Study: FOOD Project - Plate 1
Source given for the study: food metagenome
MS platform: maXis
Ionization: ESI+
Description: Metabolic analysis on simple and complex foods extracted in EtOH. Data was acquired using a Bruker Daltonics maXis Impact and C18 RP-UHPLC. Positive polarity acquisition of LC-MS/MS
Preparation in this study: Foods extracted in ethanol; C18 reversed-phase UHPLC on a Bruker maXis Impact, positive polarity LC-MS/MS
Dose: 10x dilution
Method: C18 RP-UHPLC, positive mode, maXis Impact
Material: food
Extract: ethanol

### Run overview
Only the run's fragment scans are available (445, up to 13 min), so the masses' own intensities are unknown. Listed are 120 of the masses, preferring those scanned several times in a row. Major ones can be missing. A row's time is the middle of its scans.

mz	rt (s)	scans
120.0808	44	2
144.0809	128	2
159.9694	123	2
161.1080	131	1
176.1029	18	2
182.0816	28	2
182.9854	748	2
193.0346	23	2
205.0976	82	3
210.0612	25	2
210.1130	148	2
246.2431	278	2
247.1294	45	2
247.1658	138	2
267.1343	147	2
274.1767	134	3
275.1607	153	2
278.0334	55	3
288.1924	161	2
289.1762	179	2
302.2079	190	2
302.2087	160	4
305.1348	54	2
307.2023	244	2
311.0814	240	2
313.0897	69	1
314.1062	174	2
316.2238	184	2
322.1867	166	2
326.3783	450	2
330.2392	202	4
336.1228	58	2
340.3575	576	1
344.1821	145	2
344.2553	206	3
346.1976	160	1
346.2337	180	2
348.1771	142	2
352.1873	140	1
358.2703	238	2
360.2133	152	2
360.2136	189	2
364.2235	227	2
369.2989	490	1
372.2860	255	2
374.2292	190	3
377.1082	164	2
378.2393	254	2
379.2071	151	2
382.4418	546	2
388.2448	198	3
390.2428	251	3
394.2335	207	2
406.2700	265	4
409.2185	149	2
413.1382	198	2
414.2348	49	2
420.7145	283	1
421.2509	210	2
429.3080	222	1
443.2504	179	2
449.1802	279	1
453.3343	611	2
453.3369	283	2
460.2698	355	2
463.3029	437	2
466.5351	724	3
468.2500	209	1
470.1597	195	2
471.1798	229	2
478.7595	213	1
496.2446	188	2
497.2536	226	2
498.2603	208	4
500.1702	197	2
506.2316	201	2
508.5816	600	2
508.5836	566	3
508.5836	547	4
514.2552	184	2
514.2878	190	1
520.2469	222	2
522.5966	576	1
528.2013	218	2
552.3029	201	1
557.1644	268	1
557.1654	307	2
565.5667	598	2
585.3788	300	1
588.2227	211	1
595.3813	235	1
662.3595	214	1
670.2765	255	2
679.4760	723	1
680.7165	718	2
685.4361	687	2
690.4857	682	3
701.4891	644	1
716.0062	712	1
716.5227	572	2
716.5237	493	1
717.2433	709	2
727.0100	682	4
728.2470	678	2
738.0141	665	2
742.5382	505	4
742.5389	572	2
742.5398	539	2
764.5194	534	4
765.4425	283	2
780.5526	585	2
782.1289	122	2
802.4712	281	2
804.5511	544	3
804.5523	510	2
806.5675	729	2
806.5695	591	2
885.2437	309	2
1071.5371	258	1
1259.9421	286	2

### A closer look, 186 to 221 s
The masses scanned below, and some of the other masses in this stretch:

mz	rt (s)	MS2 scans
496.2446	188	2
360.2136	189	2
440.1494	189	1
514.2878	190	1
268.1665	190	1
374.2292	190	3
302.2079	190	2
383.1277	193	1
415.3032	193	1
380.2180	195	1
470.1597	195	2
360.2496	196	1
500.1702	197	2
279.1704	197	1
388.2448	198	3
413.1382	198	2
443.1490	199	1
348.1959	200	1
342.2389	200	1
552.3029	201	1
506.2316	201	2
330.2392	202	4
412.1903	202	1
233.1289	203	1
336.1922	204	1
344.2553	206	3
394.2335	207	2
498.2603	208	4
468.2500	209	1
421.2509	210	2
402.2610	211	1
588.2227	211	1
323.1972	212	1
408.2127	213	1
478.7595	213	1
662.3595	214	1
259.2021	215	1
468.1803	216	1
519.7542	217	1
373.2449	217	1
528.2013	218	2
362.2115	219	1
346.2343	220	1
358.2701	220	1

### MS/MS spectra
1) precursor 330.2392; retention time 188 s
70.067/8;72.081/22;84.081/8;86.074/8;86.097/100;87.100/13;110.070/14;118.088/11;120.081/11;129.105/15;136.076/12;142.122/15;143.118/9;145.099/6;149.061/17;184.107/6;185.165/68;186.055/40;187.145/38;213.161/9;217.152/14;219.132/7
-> Tentatively Ile-Val-Val, CCC(C)C(N)C(=O)NC(C(=O)NC(C(=O)O)C(C)C)C(C)C or a related isomer (C16H31N3O4, [M+H]+). (p = 0.50).
Candidates for C16H31N3O4 [M+H]+, with the chance of each:
Ile-Val-Val, CCC(C)C(N)C(=O)NC(C(=O)NC(C(=O)O)C(C)C)C(C)C 0.08
Leu-Val-Val, CC(C)CC(N)C(=O)NC(C(=O)NC(C(=O)O)C(C)C)C(C)C 0.05
other 0.87
Assigned peaks:
213.161 = C11H21N2O2+
187.145 = C9H19N2O2+
185.165 = C10H21N2O+
184.107 = C8H14N3O2+
149.061 = C9H9O2+
143.118 = C7H15N2O+
142.122 = C8H16NO+
136.076 = C8H10NO+
120.081 = C8H10N+
86.097 = C5H12N+
84.081 = C5H10N+
72.081 = C4H10N+

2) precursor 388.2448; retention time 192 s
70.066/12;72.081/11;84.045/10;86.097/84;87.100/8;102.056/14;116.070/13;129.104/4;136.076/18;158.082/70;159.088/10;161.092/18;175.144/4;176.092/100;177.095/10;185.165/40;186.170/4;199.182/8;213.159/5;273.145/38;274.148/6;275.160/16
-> Tentative composition C18H34N3O6+. (p = 0.53).
Assigned peaks:
275.160 = C12H23N2O5+
273.145 = C12H21N2O5+
213.159 = C11H21N2O2+
185.165 = C10H21N2O+
176.092 = C7H14NO4+
175.144 = C8H19N2O2+
161.092 = C6H13N2O3+
158.082 = C7H12NO3+
136.076 = C8H10NO+
116.070 = C5H10NO2+
102.056 = C4H8NO2+
86.097 = C5H12N+
84.045 = C4H6NO+
72.081 = C4H10N+
70.066 = C4H8N+

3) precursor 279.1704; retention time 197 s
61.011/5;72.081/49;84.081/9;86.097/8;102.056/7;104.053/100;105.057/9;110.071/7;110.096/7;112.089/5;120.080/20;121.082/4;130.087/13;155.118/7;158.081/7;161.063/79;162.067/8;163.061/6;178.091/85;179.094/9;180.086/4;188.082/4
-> Ion formula C15H23N2O3+; adduct and structure open. A better scan would help confirm this. Much of the strong signal is not assigned to this ion.

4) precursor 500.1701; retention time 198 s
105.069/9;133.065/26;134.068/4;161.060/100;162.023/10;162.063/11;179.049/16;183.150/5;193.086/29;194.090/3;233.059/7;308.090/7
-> Tentatively S-sinapylglutathione, COc1cc(C=CCSCC(NC(=O)CCC(N)C(=O)O)C(=O)NCC(=O)O)cc(OC)c1O or a related isomer (C21H29N3O9S, [M+H]+). (p = 0.50).
Candidates for C21H29N3O9S [M+H]+, with the chance of each:
S-sinapylglutathione, COc1cc(C=CCSCC(NC(=O)CCC(N)C(=O)O)C(=O)NCC(=O)O)cc(OC)c1O 0.43
sinapyl-glutathione, COc1cc(C=CCNC(CCC(=O)NC(CS)C(=O)NCC(=O)O)C(=O)O)cc(OC)c1O 0.06
other 0.51
Assigned peaks:
308.090 = C10H18N3O6S+
193.086 = C11H13O3+
183.150 = C10H19N2O+
162.023 = C5H8NO3S+
161.060 = C10H9O2+
133.065 = C9H9O+
105.069 = C8H9+

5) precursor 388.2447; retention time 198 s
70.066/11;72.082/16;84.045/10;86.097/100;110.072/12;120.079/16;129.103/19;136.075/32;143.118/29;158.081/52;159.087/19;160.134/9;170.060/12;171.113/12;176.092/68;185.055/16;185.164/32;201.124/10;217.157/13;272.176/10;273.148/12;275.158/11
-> Tentative composition C18H34N3O6+. (p = 0.53).
Assigned peaks:
273.148 = C17H21O3+
272.176 = C16H22N3O+
201.124 = C9H17N2O3+
185.055 = C7H9N2O4+
176.092 = C7H14NO4+
171.113 = C8H15N2O2+
170.060 = C11H8NO+
160.134 = C8H18NO2+
158.081 = C7H12NO3+
143.118 = C7H15N2O+
129.103 = C6H13N2O+
110.072 = C5H8N3+
86.097 = C5H12N+
84.045 = C4H6NO+
70.066 = C4H8N+

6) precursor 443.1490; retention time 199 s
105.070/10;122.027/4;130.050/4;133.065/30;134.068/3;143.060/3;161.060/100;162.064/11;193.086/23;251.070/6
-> C19H27N2O8S+; most likely C19H26N2O8S as [M+H]+. No structure assigned. (p = 0.88). Likely class: Carboxylic acids and derivatives.
Candidates for C19H26N2O8S [M+H]+, with the chance of each:
N-gamma-glutamyl-S-sinapyl-cysteine, COc1cc(C=CCSCC(NC(=O)CCC(N)C(=O)O)C(=O)O)cc(OC)c1O 0.27
other 0.73
Assigned peaks:
193.086 = C11H13O3+
161.060 = C10H9O2+
133.065 = C9H9O+
122.027 = C3H8NO2S+
105.070 = C8H9+

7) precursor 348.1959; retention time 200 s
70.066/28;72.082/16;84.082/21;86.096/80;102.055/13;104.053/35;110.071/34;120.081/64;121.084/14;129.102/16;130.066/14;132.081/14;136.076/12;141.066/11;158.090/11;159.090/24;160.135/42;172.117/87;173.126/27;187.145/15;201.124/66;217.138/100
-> Tentative composition C15H30N3O4S+. (p = 0.55).
Assigned peaks:
217.138 = C10H21N2OS+
201.124 = C9H17N2O3+
172.117 = C9H18NS+
141.066 = C6H9N2O2+
136.076 = C8H10NO+
132.081 = C9H10N+
130.066 = C9H8N+
129.102 = C6H13N2O+
120.081 = C8H10N+
110.071 = C5H8N3+
104.053 = C4H10NS+
102.055 = C4H8NO2+
86.096 = C5H12N+
84.082 = C5H10N+
70.066 = C4H8N+

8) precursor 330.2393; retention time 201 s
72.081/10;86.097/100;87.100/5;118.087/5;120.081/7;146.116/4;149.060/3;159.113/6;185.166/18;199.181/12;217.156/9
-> C16H32N3O4+; most likely C16H31N3O4 as [M+H]+. No structure assigned. (p = 0.95).
Candidates for C16H31N3O4 [M+H]+, with the chance of each:
Leu-Val-Val, CC(C)CC(N)C(=O)NC(C(=O)NC(C(=O)O)C(C)C)C(C)C 0.11
Ile-Val-Val, CCC(C)C(N)C(=O)NC(C(=O)NC(C(=O)O)C(C)C)C(C)C 0.05
Val-Ile-Val, CCC(C)C(NC(=O)C(N)C(C)C)C(=O)NC(C(=O)O)C(C)C 0.05
Val-Leu-Val, CC(C)CC(NC(=O)C(N)C(C)C)C(=O)NC(C(=O)O)C(C)C 0.03
other 0.76
Assigned peaks:
217.156 = C10H21N2O3+
199.181 = C11H23N2O+
185.166 = C10H21N2O+
159.113 = C7H15N2O2+
120.081 = C8H10N+
118.087 = C5H12NO2+
86.097 = C5H12N+
72.081 = C4H10N+

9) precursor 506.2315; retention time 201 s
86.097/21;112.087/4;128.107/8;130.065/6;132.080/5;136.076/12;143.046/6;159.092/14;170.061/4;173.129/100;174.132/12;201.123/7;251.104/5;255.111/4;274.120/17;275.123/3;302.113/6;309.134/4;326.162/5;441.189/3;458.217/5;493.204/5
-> By mass alone: 173.129 C8H17N2O2+, 159.092 C10H11N2+, 143.046 C5H7N2O3+, 136.076 C8H10NO+, 132.080 C9H10N+, 130.065 C9H8N+, 86.097 C5H12N+. Commonly read as 86.097 (leucine or isoleucine immonium), though other structures fit. No confident formula. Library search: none.

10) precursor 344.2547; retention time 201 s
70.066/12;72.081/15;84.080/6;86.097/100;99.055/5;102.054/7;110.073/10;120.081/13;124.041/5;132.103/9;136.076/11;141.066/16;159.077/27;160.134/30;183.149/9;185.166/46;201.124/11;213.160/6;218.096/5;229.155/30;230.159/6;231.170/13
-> Tentative composition C17H34N3O4+. (p = 0.57).
Candidates for C17H33N3O4 [M+H]+, with the chance of each:
Leu-Val-Ile, CCC(C)C(NC(=O)C(NC(=O)C(N)CC(C)C)C(C)C)C(=O)O 0.07
Ile-Val-Leu, CCC(C)C(N)C(=O)NC(C(=O)NC(CC(C)C)C(=O)O)C(C)C 0.07
Leu-Val-Leu, CC(C)CC(N)C(=O)NC(C(=O)NC(CC(C)C)C(=O)O)C(C)C 0.05
other 0.81
Assigned peaks:
231.170 = C11H23N2O3+
229.155 = C11H21N2O3+
213.160 = C11H21N2O2+
201.124 = C9H17N2O3+
185.166 = C10H21N2O+
183.149 = C10H19N2O+
160.134 = C8H18NO2+
159.077 = C6H11N2O3+
141.066 = C6H9N2O2+
136.076 = C8H10NO+
120.081 = C8H10N+
99.055 = C4H7N2O+
86.097 = C5H12N+
72.081 = C4H10N+
70.066 = C4H8N+

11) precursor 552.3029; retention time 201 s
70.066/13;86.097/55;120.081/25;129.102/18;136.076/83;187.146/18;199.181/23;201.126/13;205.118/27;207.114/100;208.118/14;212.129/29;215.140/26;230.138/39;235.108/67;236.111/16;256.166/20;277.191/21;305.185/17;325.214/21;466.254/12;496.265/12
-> By mass alone: 136.076 C8H10NO+, 129.102 C6H13N2O+, 120.081 C8H10N+, 86.097 C5H12N+. Commonly read as 136.076 (tyrosine immonium), 120.081 (phenylalanine immonium), 86.097 (leucine or isoleucine immonium), though other structures fit. No confident formula. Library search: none.

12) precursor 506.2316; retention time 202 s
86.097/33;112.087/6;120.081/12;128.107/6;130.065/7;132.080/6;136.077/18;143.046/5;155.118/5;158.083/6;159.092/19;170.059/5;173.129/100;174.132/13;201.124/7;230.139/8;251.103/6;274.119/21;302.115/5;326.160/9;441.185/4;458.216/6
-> By mass alone: 173.129 C8H17N2O2+, 159.092 C10H11N2+, 132.080 C9H10N+, 130.065 C9H8N+, 128.107 C7H14NO+, 120.081 C8H10N+, 112.087 C5H10N3+, 86.097 C5H12N+. Commonly read as 159.092 (tryptophan immonium), 86.097 (leucine or isoleucine immonium), though other structures fit. No confident formula. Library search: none.

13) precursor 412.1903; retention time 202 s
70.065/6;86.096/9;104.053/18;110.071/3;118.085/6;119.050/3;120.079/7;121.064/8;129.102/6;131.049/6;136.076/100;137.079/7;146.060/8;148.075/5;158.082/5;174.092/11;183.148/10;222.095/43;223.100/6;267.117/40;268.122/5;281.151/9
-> Tentatively Met-Tyr-Val, CSCCC(N)C(=O)NC(Cc1ccc(O)cc1)C(=O)NC(C(=O)O)C(C)C or a related isomer (C19H29N3O5S, [M+H]+). (p = 0.70).
Assigned peaks:
267.117 = C13H19N2O2S+
222.095 = C12H16NOS+
174.092 = C11H12NO+
158.082 = C7H12NO3+
148.075 = C9H10NO+
146.060 = C9H8NO+
136.076 = C8H10NO+
131.049 = C9H7O+
129.102 = C6H13N2O+
121.064 = C8H9O+
118.085 = C5H12NO2+
104.053 = C4H10NS+
86.096 = C5H12N+
70.065 = C4H8N+

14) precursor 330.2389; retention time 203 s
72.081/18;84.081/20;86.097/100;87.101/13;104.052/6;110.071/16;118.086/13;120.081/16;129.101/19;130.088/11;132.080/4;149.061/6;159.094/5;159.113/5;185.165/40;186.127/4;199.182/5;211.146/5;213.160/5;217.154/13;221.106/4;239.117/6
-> C16H32N3O4+; most likely C16H31N3O4 as [M+H]+. No structure assigned. (p = 0.92).
Candidates for C16H31N3O4 [M+H]+, with the chance of each:
Leu-Val-Val, CC(C)CC(N)C(=O)NC(C(=O)NC(C(=O)O)C(C)C)C(C)C 0.11
Ile-Val-Val, CCC(C)C(N)C(=O)NC(C(=O)NC(C(=O)O)C(C)C)C(C)C 0.05
Val-Ile-Val, CCC(C)C(NC(=O)C(N)C(C)C)C(=O)NC(C(=O)O)C(C)C 0.05
Val-Leu-Val, CC(C)CC(NC(=O)C(N)C(C)C)C(=O)NC(C(=O)O)C(C)C 0.03
other 0.76
Assigned peaks:
217.154 = C10H21N2O3+
213.160 = C11H21N2O2+
185.165 = C10H21N2O+
159.113 = C7H15N2O2+
129.101 = C6H13N2O+
120.081 = C8H10N+
118.086 = C5H12NO2+
110.071 = C5H8N3+
86.097 = C5H12N+
84.081 = C5H10N+
72.081 = C4H10N+

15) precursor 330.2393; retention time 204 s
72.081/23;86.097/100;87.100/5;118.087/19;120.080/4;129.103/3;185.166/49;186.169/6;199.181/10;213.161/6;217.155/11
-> C16H32N3O4+; most likely C16H31N3O4 as [M+H]+. No structure assigned. (p = 0.98).
Candidates for C16H31N3O4 [M+H]+, with the chance of each:
Leu-Val-Val, CC(C)CC(N)C(=O)NC(C(=O)NC(C(=O)O)C(C)C)C(C)C 0.11
Ile-Val-Val, CCC(C)C(N)C(=O)NC(C(=O)NC(C(=O)O)C(C)C)C(C)C 0.05
Val-Ile-Val, CCC(C)C(NC(=O)C(N)C(C)C)C(=O)NC(C(=O)O)C(C)C 0.05
Val-Leu-Val, CC(C)CC(NC(=O)C(N)C(C)C)C(=O)NC(C(=O)O)C(C)C 0.03
other 0.76
Assigned peaks:
217.155 = C10H21N2O3+
199.181 = C11H23N2O+
185.166 = C10H21N2O+
118.087 = C5H12NO2+
86.097 = C5H12N+
72.081 = C4H10N+

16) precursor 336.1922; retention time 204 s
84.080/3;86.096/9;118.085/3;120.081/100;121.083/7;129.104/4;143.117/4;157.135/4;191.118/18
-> C17H26N3O4+; most likely C17H25N3O4 as [M+H]+. No structure assigned. (p = 0.95).
Candidates for C17H25N3O4 [M+H]+, with the chance of each:
Phe-Leu-Gly, CC(C)CC(NC(=O)C(N)Cc1ccccc1)C(=O)NCC(=O)O 0.11
Phe-Ile-Gly, CCC(C)C(NC(=O)C(N)Cc1ccccc1)C(=O)NCC(=O)O 0.10
other 0.79
Assigned peaks:
191.118 = C11H15N2O+
120.081 = C8H10N+
86.096 = C5H12N+

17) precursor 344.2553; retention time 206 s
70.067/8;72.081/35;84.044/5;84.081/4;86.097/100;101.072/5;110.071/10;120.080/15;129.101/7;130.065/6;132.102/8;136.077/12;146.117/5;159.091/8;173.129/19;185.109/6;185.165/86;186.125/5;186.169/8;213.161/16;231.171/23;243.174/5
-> C17H34N3O4+; most likely C17H33N3O4 as [M+H]+. No structure assigned. (p = 0.94). Likely class: Polypeptides.
Candidates for C17H33N3O4 [M+H]+, with the chance of each:
Val-Ile-Ile, CCC(C)C(NC(=O)C(NC(=O)C(N)C(C)C)C(C)CC)C(=O)O 0.06
Val-Ile-Leu, CCC(C)C(NC(=O)C(N)C(C)C)C(=O)NC(CC(C)C)C(=O)O 0.04
Val-Leu-Ile, CCC(C)C(NC(=O)C(CC(C)C)NC(=O)C(N)C(C)C)C(=O)O 0.03
other 0.87
Assigned peaks:
231.171 = C11H23N2O3+
185.165 = C10H21N2O+
173.129 = C8H17N2O2+
146.117 = C7H16NO2+
132.102 = C6H14NO2+
130.065 = C9H8N+
120.080 = C8H10N+
110.071 = C5H8N3+
101.072 = C4H9N2O+
86.097 = C5H12N+
84.081 = C5H10N+
84.044 = C4H6NO+
72.081 = C4H10N+

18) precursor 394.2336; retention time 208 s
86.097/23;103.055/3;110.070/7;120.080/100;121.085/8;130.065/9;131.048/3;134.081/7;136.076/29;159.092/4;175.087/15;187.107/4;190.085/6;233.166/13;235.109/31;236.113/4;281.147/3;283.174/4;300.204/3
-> Tentative composition C20H32N3O5+. (p = 0.51).
Assigned peaks:
233.166 = C14H21N2O+
175.087 = C10H11N2O+
136.076 = C8H10NO+
134.081 = C5H12NO3+
130.065 = C9H8N+
120.080 = C8H10N+
110.070 = C5H8N3+
86.097 = C5H12N+

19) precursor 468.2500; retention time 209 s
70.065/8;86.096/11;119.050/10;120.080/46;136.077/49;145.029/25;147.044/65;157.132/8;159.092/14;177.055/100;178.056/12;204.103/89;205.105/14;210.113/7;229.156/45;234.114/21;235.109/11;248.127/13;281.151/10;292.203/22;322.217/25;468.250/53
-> Tentatively COc1cc(C=CC(=O)NCCCCNCCCNC(=O)C=Cc2ccc(O)cc2)ccc1O or a related isomer (C26H33N3O5, [M+H]+). (p = 0.52).
Candidates for C26H33N3O5 [M+H]+, with the chance of each:
COc1cc(C=CC(=O)NCCCCNCCCNC(=O)C=Cc2ccc(O)cc2)ccc1O 0.06
COc1cc(C=CC(=O)NCCCNCCCCNC(=O)C=Cc2ccc(O)cc2)ccc1O 0.05
COc1cc(C=CC(=O)N(CCCCN)CCCNC(=O)C=Cc2ccc(O)cc2)ccc1O 0.04
COc1cc(C=CC(=O)N(CCCN)CCCCNC(=O)C=Cc2ccc(O)cc2)ccc1O 0.04
COc1cc(C=CC(=O)NCCCN(CCCCN)C(=O)C=Cc2ccc(O)cc2)ccc1O 0.03
other 0.78
Assigned peaks:
468.250 = C26H34N3O5+ (precursor)
322.217 = C22H28NO+
292.203 = C16H26N3O2+
281.151 = C14H21N2O4+
234.114 = C13H16NO3+
210.113 = C11H16NO3+
204.103 = C12H14NO2+
177.055 = C10H9O3+
159.092 = C10H11N2+
147.044 = C9H7O2+
145.029 = C9H5O2+
136.077 = C8H10NO+
120.080 = C8H10N+
119.050 = C8H7O+
86.096 = C5H12N+
70.065 = C4H8N+

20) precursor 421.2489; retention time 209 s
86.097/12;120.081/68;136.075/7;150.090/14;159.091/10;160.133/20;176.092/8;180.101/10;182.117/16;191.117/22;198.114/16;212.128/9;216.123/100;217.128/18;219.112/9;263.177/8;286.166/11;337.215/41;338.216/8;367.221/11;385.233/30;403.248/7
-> By mass alone: 160.133 C8H18NO2+, 120.081 C8H10N+, 86.097 C5H12N+. Commonly read as 120.081 (phenylalanine immonium), though other structures fit. No confident formula. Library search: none.

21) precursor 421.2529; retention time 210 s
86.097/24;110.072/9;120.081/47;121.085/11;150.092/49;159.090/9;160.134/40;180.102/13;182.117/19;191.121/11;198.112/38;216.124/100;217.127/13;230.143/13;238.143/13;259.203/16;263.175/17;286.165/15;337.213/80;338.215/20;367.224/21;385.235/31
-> Tentative composition C19H37N2O8+. (p = 0.50).
Candidates for C19H36N2O8 [M+H]+, with the chance of each:
CCOC(=O)C(CC(C)C)NC(=O)C(NCC(=O)C(O)C(O)C(O)CO)C(C)C (in silico) 0.11
other 0.89
Assigned peaks:
385.235 = C19H33N2O6+ loss of 2 H2O
367.224 = C19H31N2O5+ loss of 3 H2O
337.213 = C18H29N2O4+
286.165 = C14H24NO5+
198.112 = C10H16NO3+
182.117 = C10H16NO2+
180.102 = C10H14NO2+
160.134 = C8H18NO2+
150.092 = C9H12NO+
120.081 = C8H10N+
86.097 = C5H12N+

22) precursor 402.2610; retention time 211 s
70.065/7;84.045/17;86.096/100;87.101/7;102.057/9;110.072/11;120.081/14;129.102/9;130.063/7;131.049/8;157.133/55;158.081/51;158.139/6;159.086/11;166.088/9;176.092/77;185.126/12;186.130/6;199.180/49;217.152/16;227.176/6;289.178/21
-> Tentative composition C19H36N3O6+. (p = 0.55).
Assigned peaks:
289.178 = C16H23N3O2+•
227.176 = C12H23N2O2+
176.092 = C7H14NO4+
158.081 = C7H12NO3+
157.133 = C8H17N2O+
131.049 = C9H7O+
129.102 = C6H13N2O+
120.081 = C8H10N+
110.072 = C5H8N3+
86.096 = C5H12N+
84.045 = C4H6NO+
70.065 = C4H8N+

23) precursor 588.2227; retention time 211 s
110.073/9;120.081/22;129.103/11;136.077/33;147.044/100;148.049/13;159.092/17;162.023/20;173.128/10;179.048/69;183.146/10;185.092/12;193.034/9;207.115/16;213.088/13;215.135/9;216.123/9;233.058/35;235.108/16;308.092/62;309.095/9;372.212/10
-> By mass alone: 159.092 C10H11N2+, 136.077 C8H10NO+, 129.103 C6H13N2O+, 120.081 C8H10N+. Commonly read as 159.092 (tryptophan immonium), 136.077 (tyrosine immonium), 120.081 (phenylalanine immonium), though other structures fit. No confident formula. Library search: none.

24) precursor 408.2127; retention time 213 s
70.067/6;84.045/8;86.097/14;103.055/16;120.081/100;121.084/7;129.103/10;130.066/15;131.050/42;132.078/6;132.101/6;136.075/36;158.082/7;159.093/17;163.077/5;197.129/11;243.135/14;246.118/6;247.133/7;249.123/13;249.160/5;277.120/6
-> Tentatively Phe-Ile-Glu, CCC(C)C(NC(=O)C(N)Cc1ccccc1)C(=O)NC(CCC(=O)O)C(=O)O or a related isomer (C20H29N3O6, [M+H]+). (p = 0.52).
Assigned peaks:
249.160 = C14H21N2O2+
249.123 = C13H17N2O3+
247.133 = C15H19O3+
243.135 = C11H19N2O4+
197.129 = C10H17N2O2+
163.077 = C10H11O2+
158.082 = C7H12NO3+
136.075 = C8H10NO+
131.050 = C9H7O+
130.066 = C9H8N+
129.103 = C6H13N2O+
120.081 = C8H10N+
103.055 = C8H7+
86.097 = C5H12N+
84.045 = C4H6NO+

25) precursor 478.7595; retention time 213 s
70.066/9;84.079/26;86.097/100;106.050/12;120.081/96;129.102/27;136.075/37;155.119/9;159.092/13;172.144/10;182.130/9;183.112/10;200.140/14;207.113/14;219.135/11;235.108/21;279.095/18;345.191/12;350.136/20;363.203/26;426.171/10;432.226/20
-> By mass alone: 172.144 C8H18N3O+, 159.092 C10H11N2+, 155.119 C8H15N2O+, 120.081 C8H10N+, 106.050 C3H8NO3+, 86.097 C5H12N+. Commonly read as 120.081 (phenylalanine immonium), 86.097 (leucine or isoleucine immonium), though other structures fit. No confident formula. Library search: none.

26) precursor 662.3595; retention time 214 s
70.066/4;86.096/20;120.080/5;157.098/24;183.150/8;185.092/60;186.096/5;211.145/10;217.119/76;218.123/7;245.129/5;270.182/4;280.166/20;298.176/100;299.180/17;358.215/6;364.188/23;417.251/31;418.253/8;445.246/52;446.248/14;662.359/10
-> By mass alone: 157.098 C7H13N2O2+, 86.096 C5H12N+. Commonly read as 86.096 (leucine or isoleucine immonium), though other structures fit. No confident formula. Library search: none.

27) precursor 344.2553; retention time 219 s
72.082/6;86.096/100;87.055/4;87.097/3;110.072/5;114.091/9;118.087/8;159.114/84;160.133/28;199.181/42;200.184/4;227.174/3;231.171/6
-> C17H34N3O4+; most likely C17H33N3O4 as [M+H]+. No structure assigned. (p = 0.86).
Assigned peaks:
231.171 = C11H23N2O3+
199.181 = C11H23N2O+
160.133 = C8H18NO2+
159.114 = C7H15N2O2+
118.087 = C5H12NO2+
114.091 = C6H12NO+
110.072 = C5H8N3+
86.096 = C5H12N+
72.082 = C4H10N+

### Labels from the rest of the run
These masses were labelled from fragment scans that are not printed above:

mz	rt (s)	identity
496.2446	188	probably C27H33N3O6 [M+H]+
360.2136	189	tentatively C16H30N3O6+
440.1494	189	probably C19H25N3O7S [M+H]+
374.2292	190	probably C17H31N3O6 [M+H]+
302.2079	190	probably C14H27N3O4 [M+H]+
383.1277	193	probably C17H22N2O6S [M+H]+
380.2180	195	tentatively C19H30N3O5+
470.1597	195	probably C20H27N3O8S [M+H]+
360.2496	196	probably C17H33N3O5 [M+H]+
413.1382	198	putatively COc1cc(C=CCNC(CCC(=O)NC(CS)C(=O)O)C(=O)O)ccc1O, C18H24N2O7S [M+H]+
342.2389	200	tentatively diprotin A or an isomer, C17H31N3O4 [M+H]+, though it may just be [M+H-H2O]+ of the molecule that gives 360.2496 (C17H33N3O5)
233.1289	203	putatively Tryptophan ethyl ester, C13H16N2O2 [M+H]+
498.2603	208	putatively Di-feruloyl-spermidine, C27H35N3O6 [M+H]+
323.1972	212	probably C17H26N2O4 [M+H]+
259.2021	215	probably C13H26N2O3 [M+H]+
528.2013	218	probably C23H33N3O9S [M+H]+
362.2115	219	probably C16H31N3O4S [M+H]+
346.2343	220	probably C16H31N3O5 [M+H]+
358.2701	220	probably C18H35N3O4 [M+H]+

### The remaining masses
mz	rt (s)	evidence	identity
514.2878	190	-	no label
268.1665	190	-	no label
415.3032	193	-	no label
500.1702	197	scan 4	tentatively S-sinapylglutathione or an isomer, C21H29N3O9S [M+H]+
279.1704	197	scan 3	probably C15H23N2O3+ (the spectrum may be mixed)
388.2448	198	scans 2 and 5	tentatively C18H34N3O6+
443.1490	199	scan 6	probably C19H26N2O8S [M+H]+
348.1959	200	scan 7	tentatively C15H30N3O4S+
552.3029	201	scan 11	no label
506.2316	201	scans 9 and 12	no label
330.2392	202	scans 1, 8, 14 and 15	tentatively Ile-Val-Val or an isomer, C16H31N3O4 [M+H]+
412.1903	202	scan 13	tentatively Met-Tyr-Val or an isomer, C19H29N3O5S [M+H]+
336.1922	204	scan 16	probably C17H25N3O4 [M+H]+
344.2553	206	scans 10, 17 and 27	probably C17H33N3O4 [M+H]+
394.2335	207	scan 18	tentatively C20H32N3O5+
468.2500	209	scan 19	tentatively COc1cc(C=CC(=O)NCCCCNCCCNC(=O)C=Cc2ccc(O)cc2)ccc1O or an isomer, C26H33N3O5 [M+H]+
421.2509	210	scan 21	tentatively C19H37N2O8+
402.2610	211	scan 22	tentatively C19H36N3O6+
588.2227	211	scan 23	no label
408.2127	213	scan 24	tentatively Phe-Ile-Glu or an isomer, C20H29N3O6 [M+H]+
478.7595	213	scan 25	no label
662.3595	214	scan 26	no label
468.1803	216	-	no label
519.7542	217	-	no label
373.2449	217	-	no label